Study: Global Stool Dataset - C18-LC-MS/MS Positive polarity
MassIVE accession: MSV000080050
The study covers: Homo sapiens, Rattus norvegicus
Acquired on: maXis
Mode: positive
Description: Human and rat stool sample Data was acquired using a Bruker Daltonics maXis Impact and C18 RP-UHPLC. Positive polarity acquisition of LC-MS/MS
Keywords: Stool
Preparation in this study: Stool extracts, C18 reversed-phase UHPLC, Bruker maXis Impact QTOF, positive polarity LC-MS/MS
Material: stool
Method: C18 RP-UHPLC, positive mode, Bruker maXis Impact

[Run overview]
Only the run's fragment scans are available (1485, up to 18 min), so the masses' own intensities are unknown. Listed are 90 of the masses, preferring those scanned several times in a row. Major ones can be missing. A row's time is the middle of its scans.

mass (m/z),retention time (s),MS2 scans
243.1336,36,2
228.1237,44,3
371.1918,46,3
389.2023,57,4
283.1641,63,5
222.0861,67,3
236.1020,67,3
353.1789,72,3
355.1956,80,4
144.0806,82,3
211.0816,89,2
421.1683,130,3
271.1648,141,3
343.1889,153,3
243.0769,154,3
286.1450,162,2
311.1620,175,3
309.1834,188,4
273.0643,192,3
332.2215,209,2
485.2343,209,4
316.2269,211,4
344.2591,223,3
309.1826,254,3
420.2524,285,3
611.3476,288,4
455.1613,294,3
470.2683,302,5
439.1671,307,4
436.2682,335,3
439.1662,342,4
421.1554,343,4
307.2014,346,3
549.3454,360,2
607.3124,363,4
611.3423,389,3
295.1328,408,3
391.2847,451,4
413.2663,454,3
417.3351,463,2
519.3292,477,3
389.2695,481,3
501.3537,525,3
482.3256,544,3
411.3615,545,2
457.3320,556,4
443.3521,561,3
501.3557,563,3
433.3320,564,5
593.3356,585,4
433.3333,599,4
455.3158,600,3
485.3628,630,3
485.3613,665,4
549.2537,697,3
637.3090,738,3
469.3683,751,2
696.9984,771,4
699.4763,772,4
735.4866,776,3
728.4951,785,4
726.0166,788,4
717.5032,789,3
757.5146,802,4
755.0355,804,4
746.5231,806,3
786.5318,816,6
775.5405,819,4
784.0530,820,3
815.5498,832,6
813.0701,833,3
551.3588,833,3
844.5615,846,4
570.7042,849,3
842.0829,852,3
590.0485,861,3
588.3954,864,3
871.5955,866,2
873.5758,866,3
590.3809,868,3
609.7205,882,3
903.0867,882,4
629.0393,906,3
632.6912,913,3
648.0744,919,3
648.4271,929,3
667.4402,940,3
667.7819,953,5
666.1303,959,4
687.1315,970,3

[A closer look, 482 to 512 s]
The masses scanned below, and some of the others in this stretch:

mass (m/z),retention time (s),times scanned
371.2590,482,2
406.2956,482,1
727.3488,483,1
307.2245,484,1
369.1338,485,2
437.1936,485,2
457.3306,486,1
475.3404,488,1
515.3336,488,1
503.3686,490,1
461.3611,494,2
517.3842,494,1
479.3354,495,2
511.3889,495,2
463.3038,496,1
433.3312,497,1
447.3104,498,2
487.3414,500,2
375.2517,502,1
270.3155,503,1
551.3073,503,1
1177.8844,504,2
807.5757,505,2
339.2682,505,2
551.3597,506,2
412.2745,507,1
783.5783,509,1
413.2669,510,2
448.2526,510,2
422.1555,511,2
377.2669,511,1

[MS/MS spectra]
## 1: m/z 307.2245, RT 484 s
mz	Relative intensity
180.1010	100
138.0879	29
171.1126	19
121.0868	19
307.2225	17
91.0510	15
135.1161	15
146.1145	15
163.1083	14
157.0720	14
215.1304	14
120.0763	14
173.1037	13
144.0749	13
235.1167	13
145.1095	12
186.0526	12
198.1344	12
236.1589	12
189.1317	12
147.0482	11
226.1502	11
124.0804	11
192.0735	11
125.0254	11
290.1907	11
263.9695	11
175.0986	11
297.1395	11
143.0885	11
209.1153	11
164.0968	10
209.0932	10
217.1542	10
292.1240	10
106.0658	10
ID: Ion formula C17H32NaO3+; adduct and structure open. This ion alone may not settle the call. Much of the strong signal is not assigned to this ion.

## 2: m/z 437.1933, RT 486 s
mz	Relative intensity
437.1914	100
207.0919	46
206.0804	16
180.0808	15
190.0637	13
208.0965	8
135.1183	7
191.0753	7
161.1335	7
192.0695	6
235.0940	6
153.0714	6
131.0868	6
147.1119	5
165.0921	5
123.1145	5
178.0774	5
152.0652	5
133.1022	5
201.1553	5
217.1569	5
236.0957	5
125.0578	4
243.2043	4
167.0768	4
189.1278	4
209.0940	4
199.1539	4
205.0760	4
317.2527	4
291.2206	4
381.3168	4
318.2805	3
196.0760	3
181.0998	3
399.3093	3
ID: Tentative composition C24H30NaO6+. This scan alone may not settle the call.

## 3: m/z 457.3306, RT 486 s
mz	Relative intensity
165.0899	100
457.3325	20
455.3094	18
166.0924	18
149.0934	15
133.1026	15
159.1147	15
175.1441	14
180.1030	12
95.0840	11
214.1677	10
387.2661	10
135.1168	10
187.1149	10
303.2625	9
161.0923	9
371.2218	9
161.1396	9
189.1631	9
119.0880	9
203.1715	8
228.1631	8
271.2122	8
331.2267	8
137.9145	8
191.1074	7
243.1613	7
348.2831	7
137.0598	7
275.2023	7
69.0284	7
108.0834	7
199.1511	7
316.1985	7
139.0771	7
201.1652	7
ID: Tentative composition C29H45O4+. This scan alone may not settle the call.
Peak formulas, by exact mass: 457.3325 = C29H45O4+ precursor; 387.2661 = C28H35O+; 371.2218 = C23H31O4+; 331.2267 = C21H31O3+; 275.2023 = C18H27O2+; 201.1652 = C15H21+; 191.1074 = C12H15O2+; 189.1631 = C14H21+; 165.0899 = C10H13O2+; 137.0598 = C8H9O2+; 135.1168 = C10H15+; 95.0840 = C7H11+

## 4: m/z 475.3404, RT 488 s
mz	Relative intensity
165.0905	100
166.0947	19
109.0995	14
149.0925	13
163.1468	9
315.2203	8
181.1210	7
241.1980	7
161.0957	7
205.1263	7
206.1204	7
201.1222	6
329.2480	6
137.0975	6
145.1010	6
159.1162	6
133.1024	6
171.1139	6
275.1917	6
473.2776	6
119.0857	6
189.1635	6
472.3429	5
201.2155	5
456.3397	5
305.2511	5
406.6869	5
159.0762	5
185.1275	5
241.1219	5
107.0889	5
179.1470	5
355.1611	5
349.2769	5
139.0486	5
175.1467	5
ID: Tentative composition C29H47O5+. This ion alone may not settle the call.
Peak formulas, by exact mass: 329.2480 = C22H33O2+; 241.1219 = C16H17O2+; 189.1635 = C14H21+; 181.1210 = C11H17O2+; 175.1467 = C13H19+; 165.0905 = C10H13O2+; 163.1468 = C12H19+; 161.0957 = C11H13O+; 159.1162 = C12H15+; 145.1010 = C11H13+; 133.1024 = C10H13+; 119.0857 = C9H11+

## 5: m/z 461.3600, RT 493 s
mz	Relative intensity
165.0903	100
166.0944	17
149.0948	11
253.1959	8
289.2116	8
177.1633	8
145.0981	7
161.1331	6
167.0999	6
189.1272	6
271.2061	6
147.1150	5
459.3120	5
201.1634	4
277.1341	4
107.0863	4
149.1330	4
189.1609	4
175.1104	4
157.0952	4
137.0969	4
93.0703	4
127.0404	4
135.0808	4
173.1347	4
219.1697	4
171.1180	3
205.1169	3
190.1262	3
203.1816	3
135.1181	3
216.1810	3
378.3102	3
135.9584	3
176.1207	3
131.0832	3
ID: Tentative composition C29H49O4+. This scan alone may not settle the call.
Peak formulas, by exact mass: 271.2061 = C19H27O+; 253.1959 = C19H25+; 201.1634 = C15H21+; 189.1272 = C13H17O+; 177.1633 = C13H21+; 165.0903 = C10H13O2+; 161.1331 = C12H17+; 149.0948 = C10H13O+

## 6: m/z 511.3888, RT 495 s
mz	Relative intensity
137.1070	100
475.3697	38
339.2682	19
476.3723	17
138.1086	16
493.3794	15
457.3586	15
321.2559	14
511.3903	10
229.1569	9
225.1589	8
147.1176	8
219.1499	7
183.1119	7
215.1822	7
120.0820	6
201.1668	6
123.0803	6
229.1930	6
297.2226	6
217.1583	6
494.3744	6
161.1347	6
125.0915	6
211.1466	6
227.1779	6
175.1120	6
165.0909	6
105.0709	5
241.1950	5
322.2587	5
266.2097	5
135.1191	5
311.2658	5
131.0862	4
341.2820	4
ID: [M+H]+ of C32H50N2O3; a weak lead is CC(CCC(=O)NCCNc1ccccc1)C1CCC2C3CCC4CC(O)CCC4(C)C3CC(O)C12C or something close to it. Likely class: Steroids and steroid derivatives.
Peak formulas, by exact mass: 511.3903 = C32H51N2O3+ precursor; 493.3794 = C32H49N2O2+; 475.3697 = C32H47N2O+; 457.3586 = C32H45N2+; 339.2682 = C24H35O+; 297.2226 = C21H29O+; 266.2097 = C16H28NO2+; 241.1950 = C18H25+; 229.1930 = C17H25+; 229.1569 = C16H21O+; 227.1779 = C17H23+; 225.1589 = C12H21N2O2+; 219.1499 = C13H19N2O+; 217.1583 = C15H21O+; 211.1466 = C16H19+; 183.1119 = C9H15N2O2+; 175.1120 = C12H15O+; 165.0909 = C10H13O2+; 147.1176 = C11H15+; 137.1070 = C8H13N2+; 131.0862 = C10H11+; 123.0803 = C8H11O+; 120.0820 = C8H10N+; 105.0709 = C8H9+

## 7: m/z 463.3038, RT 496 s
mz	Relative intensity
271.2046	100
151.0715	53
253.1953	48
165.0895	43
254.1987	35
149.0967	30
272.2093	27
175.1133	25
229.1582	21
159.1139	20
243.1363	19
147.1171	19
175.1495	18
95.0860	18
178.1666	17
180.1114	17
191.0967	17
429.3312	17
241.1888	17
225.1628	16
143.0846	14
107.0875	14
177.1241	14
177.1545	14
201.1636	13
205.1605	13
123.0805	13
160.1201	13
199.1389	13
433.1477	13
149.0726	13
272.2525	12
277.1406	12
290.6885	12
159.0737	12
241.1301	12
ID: Tentative composition C27H43O6+. This scan alone may not settle the call.

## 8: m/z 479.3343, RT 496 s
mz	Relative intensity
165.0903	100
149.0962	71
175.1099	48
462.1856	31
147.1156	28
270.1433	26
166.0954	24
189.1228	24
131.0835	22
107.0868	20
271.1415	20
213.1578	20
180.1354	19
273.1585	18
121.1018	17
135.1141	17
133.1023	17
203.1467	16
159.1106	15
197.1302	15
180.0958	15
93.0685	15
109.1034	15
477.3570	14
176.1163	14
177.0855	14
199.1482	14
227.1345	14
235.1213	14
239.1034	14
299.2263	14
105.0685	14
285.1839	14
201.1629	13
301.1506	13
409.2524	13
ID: Tentative composition C28H47O6+. This scan alone may not settle the call. Much of the strong signal is not assigned to this ion.

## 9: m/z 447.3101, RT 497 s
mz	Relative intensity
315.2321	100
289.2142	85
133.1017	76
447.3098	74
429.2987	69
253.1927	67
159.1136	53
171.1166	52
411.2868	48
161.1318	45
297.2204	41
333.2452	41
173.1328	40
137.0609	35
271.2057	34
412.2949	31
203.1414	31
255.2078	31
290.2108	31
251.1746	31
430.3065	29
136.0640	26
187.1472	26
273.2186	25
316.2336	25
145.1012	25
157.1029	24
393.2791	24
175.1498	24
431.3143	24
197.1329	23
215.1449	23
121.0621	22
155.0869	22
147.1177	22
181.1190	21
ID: Ion C27H43O5+, likely [M+H]+ of C27H42O5; structure open. Likely class: Prenol lipids.
Ranked candidates for C27H42O5 [M+H]+: CC1CCC2(OC1)OC1CC3C4CCC5CC(O)C(O)CC5(C)C4CC(=O)C3(C)C1C2C (0.25); CC1CCC2(OC1)OC1CC3C4CCC5CC(O)CCC5(C)C4CC(=O)C3(C)C1(O)C2C (0.12); CC1CCC2(OC1)OC1(O)CC3C4CCC5CC(O)CCC5(C)C4CC(=O)C3(C)C1C2C (0.04); other (0.59)
Peak formulas, by exact mass: 447.3098 = C27H43O5+ precursor; 429.2987 = C27H41O4+; 411.2868 = C27H39O3+; 393.2791 = C27H37O2+; 315.2321 = C21H31O2+; 297.2204 = C21H29O+; 289.2142 = C19H29O2+; 273.2186 = C19H29O+; 271.2057 = C19H27O+; 253.1927 = C19H25+; 203.1414 = C14H19O+; 197.1329 = C15H17+; 187.1472 = C14H19+; 173.1328 = C13H17+; 171.1166 = C13H15+; 161.1318 = C12H17+; 147.1177 = C11H15+; 145.1012 = C11H13+; 137.0609 = C8H9O2+; 133.1017 = C10H13+

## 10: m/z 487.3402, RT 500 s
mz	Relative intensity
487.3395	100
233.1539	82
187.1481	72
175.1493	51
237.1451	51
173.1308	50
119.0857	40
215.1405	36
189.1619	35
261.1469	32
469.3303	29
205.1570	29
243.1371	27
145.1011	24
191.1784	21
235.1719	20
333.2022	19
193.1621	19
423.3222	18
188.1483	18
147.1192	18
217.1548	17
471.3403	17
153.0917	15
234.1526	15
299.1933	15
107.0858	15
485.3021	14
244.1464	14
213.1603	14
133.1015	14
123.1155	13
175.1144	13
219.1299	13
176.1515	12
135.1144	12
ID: Ion C30H47O5+, likely [M+H]+ of C30H46O5; structure open. Likely class: Prenol lipids.
Peak formulas, by exact mass: 487.3395 = C30H47O5+ precursor; 469.3303 = C30H45O4+; 423.3222 = C29H43O2+; 261.1469 = C16H21O3+; 243.1371 = C16H19O2+; 233.1539 = C15H21O2+; 205.1570 = C14H21O+; 191.1784 = C14H23+; 189.1619 = C14H21+; 187.1481 = C14H19+; 175.1493 = C13H19+; 173.1308 = C13H17+; 153.0917 = C9H13O2+; 145.1011 = C11H13+; 133.1015 = C10H13+; 123.1155 = C9H15+; 119.0857 = C9H11+; 107.0858 = C8H11+

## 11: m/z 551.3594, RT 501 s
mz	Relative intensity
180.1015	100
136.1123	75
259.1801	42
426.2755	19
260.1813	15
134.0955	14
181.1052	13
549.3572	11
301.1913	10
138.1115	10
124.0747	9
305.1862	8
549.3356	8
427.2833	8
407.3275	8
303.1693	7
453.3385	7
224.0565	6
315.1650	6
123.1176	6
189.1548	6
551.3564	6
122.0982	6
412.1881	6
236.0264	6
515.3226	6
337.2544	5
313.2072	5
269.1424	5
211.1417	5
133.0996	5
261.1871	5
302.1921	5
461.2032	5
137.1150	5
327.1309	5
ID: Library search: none. No confident formula. Small ions: 136.1123 C9H14N+, 123.1176 C9H15+.

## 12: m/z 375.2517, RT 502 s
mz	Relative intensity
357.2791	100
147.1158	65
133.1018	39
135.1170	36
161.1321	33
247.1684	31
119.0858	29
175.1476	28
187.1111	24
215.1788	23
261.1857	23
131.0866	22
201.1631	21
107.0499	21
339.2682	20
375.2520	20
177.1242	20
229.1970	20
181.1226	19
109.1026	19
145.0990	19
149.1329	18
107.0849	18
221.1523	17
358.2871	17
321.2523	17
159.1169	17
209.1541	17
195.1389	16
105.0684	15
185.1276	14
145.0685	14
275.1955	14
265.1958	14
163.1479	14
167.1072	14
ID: Tentative composition C23H35O4+.
Peak formulas, by exact mass: 375.2520 = C23H35O4+ precursor; 265.1958 = C20H25+; 261.1857 = C17H25O2+; 247.1684 = C16H23O2+; 221.1523 = C14H21O2+; 215.1788 = C16H23+; 209.1541 = C13H21O2+; 201.1631 = C15H21+; 195.1389 = C12H19O2+; 187.1111 = C13H15O+; 181.1226 = C11H17O2+; 175.1476 = C13H19+; 167.1072 = C10H15O2+; 163.1479 = C12H19+; 161.1321 = C12H17+; 159.1169 = C12H15+; 149.1329 = C11H17+; 147.1158 = C11H15+; 135.1170 = C10H15+; 133.1018 = C10H13+; 131.0866 = C10H11+; 119.0858 = C9H11+; 107.0849 = C8H11+; 107.0499 = C7H7O+; 105.0684 = C8H9+

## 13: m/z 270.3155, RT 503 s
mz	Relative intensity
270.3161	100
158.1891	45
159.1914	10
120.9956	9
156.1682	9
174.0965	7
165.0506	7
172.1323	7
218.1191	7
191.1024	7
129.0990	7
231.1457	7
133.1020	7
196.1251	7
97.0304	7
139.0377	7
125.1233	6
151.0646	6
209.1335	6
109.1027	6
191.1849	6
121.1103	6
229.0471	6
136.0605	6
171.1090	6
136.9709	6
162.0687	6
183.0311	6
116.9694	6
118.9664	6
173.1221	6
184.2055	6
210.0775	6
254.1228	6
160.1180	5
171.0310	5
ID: Tentative composition C18H40N+.

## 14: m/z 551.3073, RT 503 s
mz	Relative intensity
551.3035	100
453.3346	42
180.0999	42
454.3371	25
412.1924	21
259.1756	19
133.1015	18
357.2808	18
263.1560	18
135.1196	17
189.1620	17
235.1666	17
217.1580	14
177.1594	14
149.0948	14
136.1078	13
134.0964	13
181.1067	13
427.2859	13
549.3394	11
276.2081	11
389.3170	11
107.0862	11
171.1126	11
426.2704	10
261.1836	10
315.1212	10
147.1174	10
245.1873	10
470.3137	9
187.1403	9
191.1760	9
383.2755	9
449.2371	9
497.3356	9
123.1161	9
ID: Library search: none. No confident formula. Small ions: 147.1174 C11H15+, 134.0964 C9H12N+, 133.1015 C10H13+, 107.0862 C8H11+.

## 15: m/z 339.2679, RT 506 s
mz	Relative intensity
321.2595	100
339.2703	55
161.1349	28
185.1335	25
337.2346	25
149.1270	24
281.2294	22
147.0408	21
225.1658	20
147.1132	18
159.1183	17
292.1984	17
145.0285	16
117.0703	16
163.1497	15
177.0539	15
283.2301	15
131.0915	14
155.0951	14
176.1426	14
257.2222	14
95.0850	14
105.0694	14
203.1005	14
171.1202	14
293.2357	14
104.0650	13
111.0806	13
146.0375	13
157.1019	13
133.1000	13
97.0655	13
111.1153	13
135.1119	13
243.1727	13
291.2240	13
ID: Tentative composition C24H35O+. Much of the strong signal is not assigned to this ion.

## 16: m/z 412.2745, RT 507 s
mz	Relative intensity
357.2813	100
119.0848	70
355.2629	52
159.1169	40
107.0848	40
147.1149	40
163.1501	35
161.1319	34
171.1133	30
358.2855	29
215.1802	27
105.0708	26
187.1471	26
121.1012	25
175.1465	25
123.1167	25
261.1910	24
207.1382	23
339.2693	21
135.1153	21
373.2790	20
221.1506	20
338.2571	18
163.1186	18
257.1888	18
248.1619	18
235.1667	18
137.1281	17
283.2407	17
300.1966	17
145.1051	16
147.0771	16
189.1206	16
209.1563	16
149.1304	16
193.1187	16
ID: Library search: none. No confident formula. Small ions: 159.1169 C12H15+, 123.1167 C9H15+, 121.1012 C9H13+, 105.0708 C8H9+.

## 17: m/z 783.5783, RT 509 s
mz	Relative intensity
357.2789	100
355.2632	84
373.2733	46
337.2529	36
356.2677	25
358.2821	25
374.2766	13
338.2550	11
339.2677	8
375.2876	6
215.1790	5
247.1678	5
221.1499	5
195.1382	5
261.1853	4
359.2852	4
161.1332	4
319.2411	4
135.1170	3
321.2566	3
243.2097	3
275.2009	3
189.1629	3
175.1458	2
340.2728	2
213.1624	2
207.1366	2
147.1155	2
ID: [M+H]+ of C48H78O8; a weak lead is CC(CCC(=O)O)C1CCC2C3C(O)CC4CC(OC(=O)CCC(C)C5CCC6C7C(O)CC8CC(O)CCC8(C)C7CC(O)C56C)CCC4(C)C3CCC12C or something close to it.
Ranked candidates for C48H78O8 [M+H]+: CC(CCC(=O)O)C1CCC2C3C(O)CC4CC(OC(=O)CCC(C)C5CCC6C7C(O)CC8CC(O)CCC8(C)C7CC(O)C56C)CCC4(C)C3CCC12C (0.21); CC(CCC(=O)OC1CCC2(C)C(C1)CC(O)C1C2CC(O)C2(C)C(C(C)CCC(=O)O)CCC12)C1CCC2C3CCC4CC(O)CCC4(C)C3CC(O)C12C (0.10); CC(CCC(=O)OC1CCC2(C)C(C1)CC(O)C1C2CC(O)C2(C)C(C(C)CCC(=O)O)CCC12)C1CCC2C3C(O)CC4CC(O)CCC4(C)C3CCC12C (0.07); other (0.62)
Peak formulas, by exact mass: 375.2876 = C24H39O3+; 373.2733 = C24H37O3+; 357.2789 = C24H37O2+; 355.2632 = C24H35O2+; 339.2677 = C24H35O+; 337.2529 = C24H33O+; 247.1678 = C16H23O2+; 215.1790 = C16H23+; 195.1382 = C12H19O2+

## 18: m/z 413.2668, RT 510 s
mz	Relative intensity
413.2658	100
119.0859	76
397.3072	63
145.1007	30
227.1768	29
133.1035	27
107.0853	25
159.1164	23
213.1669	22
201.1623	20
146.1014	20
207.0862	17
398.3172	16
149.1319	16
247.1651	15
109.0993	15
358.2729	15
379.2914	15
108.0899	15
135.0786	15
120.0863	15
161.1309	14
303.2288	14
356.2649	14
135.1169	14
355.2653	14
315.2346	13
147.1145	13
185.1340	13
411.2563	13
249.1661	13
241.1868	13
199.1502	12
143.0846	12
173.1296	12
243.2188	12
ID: Tentative composition C24H38NaO4+.

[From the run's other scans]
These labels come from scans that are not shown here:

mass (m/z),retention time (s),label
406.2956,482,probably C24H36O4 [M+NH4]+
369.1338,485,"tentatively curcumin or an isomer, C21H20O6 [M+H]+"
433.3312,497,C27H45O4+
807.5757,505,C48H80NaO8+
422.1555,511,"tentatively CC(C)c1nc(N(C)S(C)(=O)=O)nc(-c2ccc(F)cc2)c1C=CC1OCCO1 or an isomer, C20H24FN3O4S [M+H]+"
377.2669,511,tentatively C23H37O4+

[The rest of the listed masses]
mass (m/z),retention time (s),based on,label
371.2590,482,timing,probably [M+H-H2O]+ of the molecule that gives 406.2956 (C24H36O4)
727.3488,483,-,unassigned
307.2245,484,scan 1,probably C17H32NaO3+ (the spectrum may be mixed)
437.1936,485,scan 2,tentatively C24H30NaO6+
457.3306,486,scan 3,tentatively C29H45O4+
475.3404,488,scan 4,tentatively C29H47O5+
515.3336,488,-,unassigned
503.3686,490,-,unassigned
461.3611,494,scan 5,tentatively C29H49O4+
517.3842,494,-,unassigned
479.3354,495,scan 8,tentatively C28H47O6+ (the spectrum may be mixed)
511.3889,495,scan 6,"tentatively CC(CCC(=O)NCCNc1ccccc1)C1CCC2C3CCC4CC(O)CCC4(C)C3CC(O)C12C or an isomer, C32H50N2O3 [M+H]+"
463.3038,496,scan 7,tentatively C27H43O6+
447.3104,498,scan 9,probably C27H42O5 [M+H]+
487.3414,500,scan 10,probably C30H46O5 [M+H]+
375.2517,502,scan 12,tentatively C23H35O4+
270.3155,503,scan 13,tentatively C18H40N+
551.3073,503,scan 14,unassigned
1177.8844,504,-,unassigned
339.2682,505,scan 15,tentatively C24H35O+ (the spectrum may be mixed)
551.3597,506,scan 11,unassigned
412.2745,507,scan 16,unassigned
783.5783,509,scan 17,"tentatively CC(CCC(=O)O)C1CCC2C3C(O)CC4CC(OC(=O)CCC(C)C5CCC6C7C(O)CC8CC(O)CCC8(C)C7CC(O)C56C)CCC4(C)C3CCC12C or an isomer, C48H78O8 [M+H]+"
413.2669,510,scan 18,tentatively C24H38NaO4+
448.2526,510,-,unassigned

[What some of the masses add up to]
- At 482 s, 2 masses probably come from one molecule, C24H36O4: 406.2956 [M+NH4]+ and 371.2590 [M+H-H2O]+.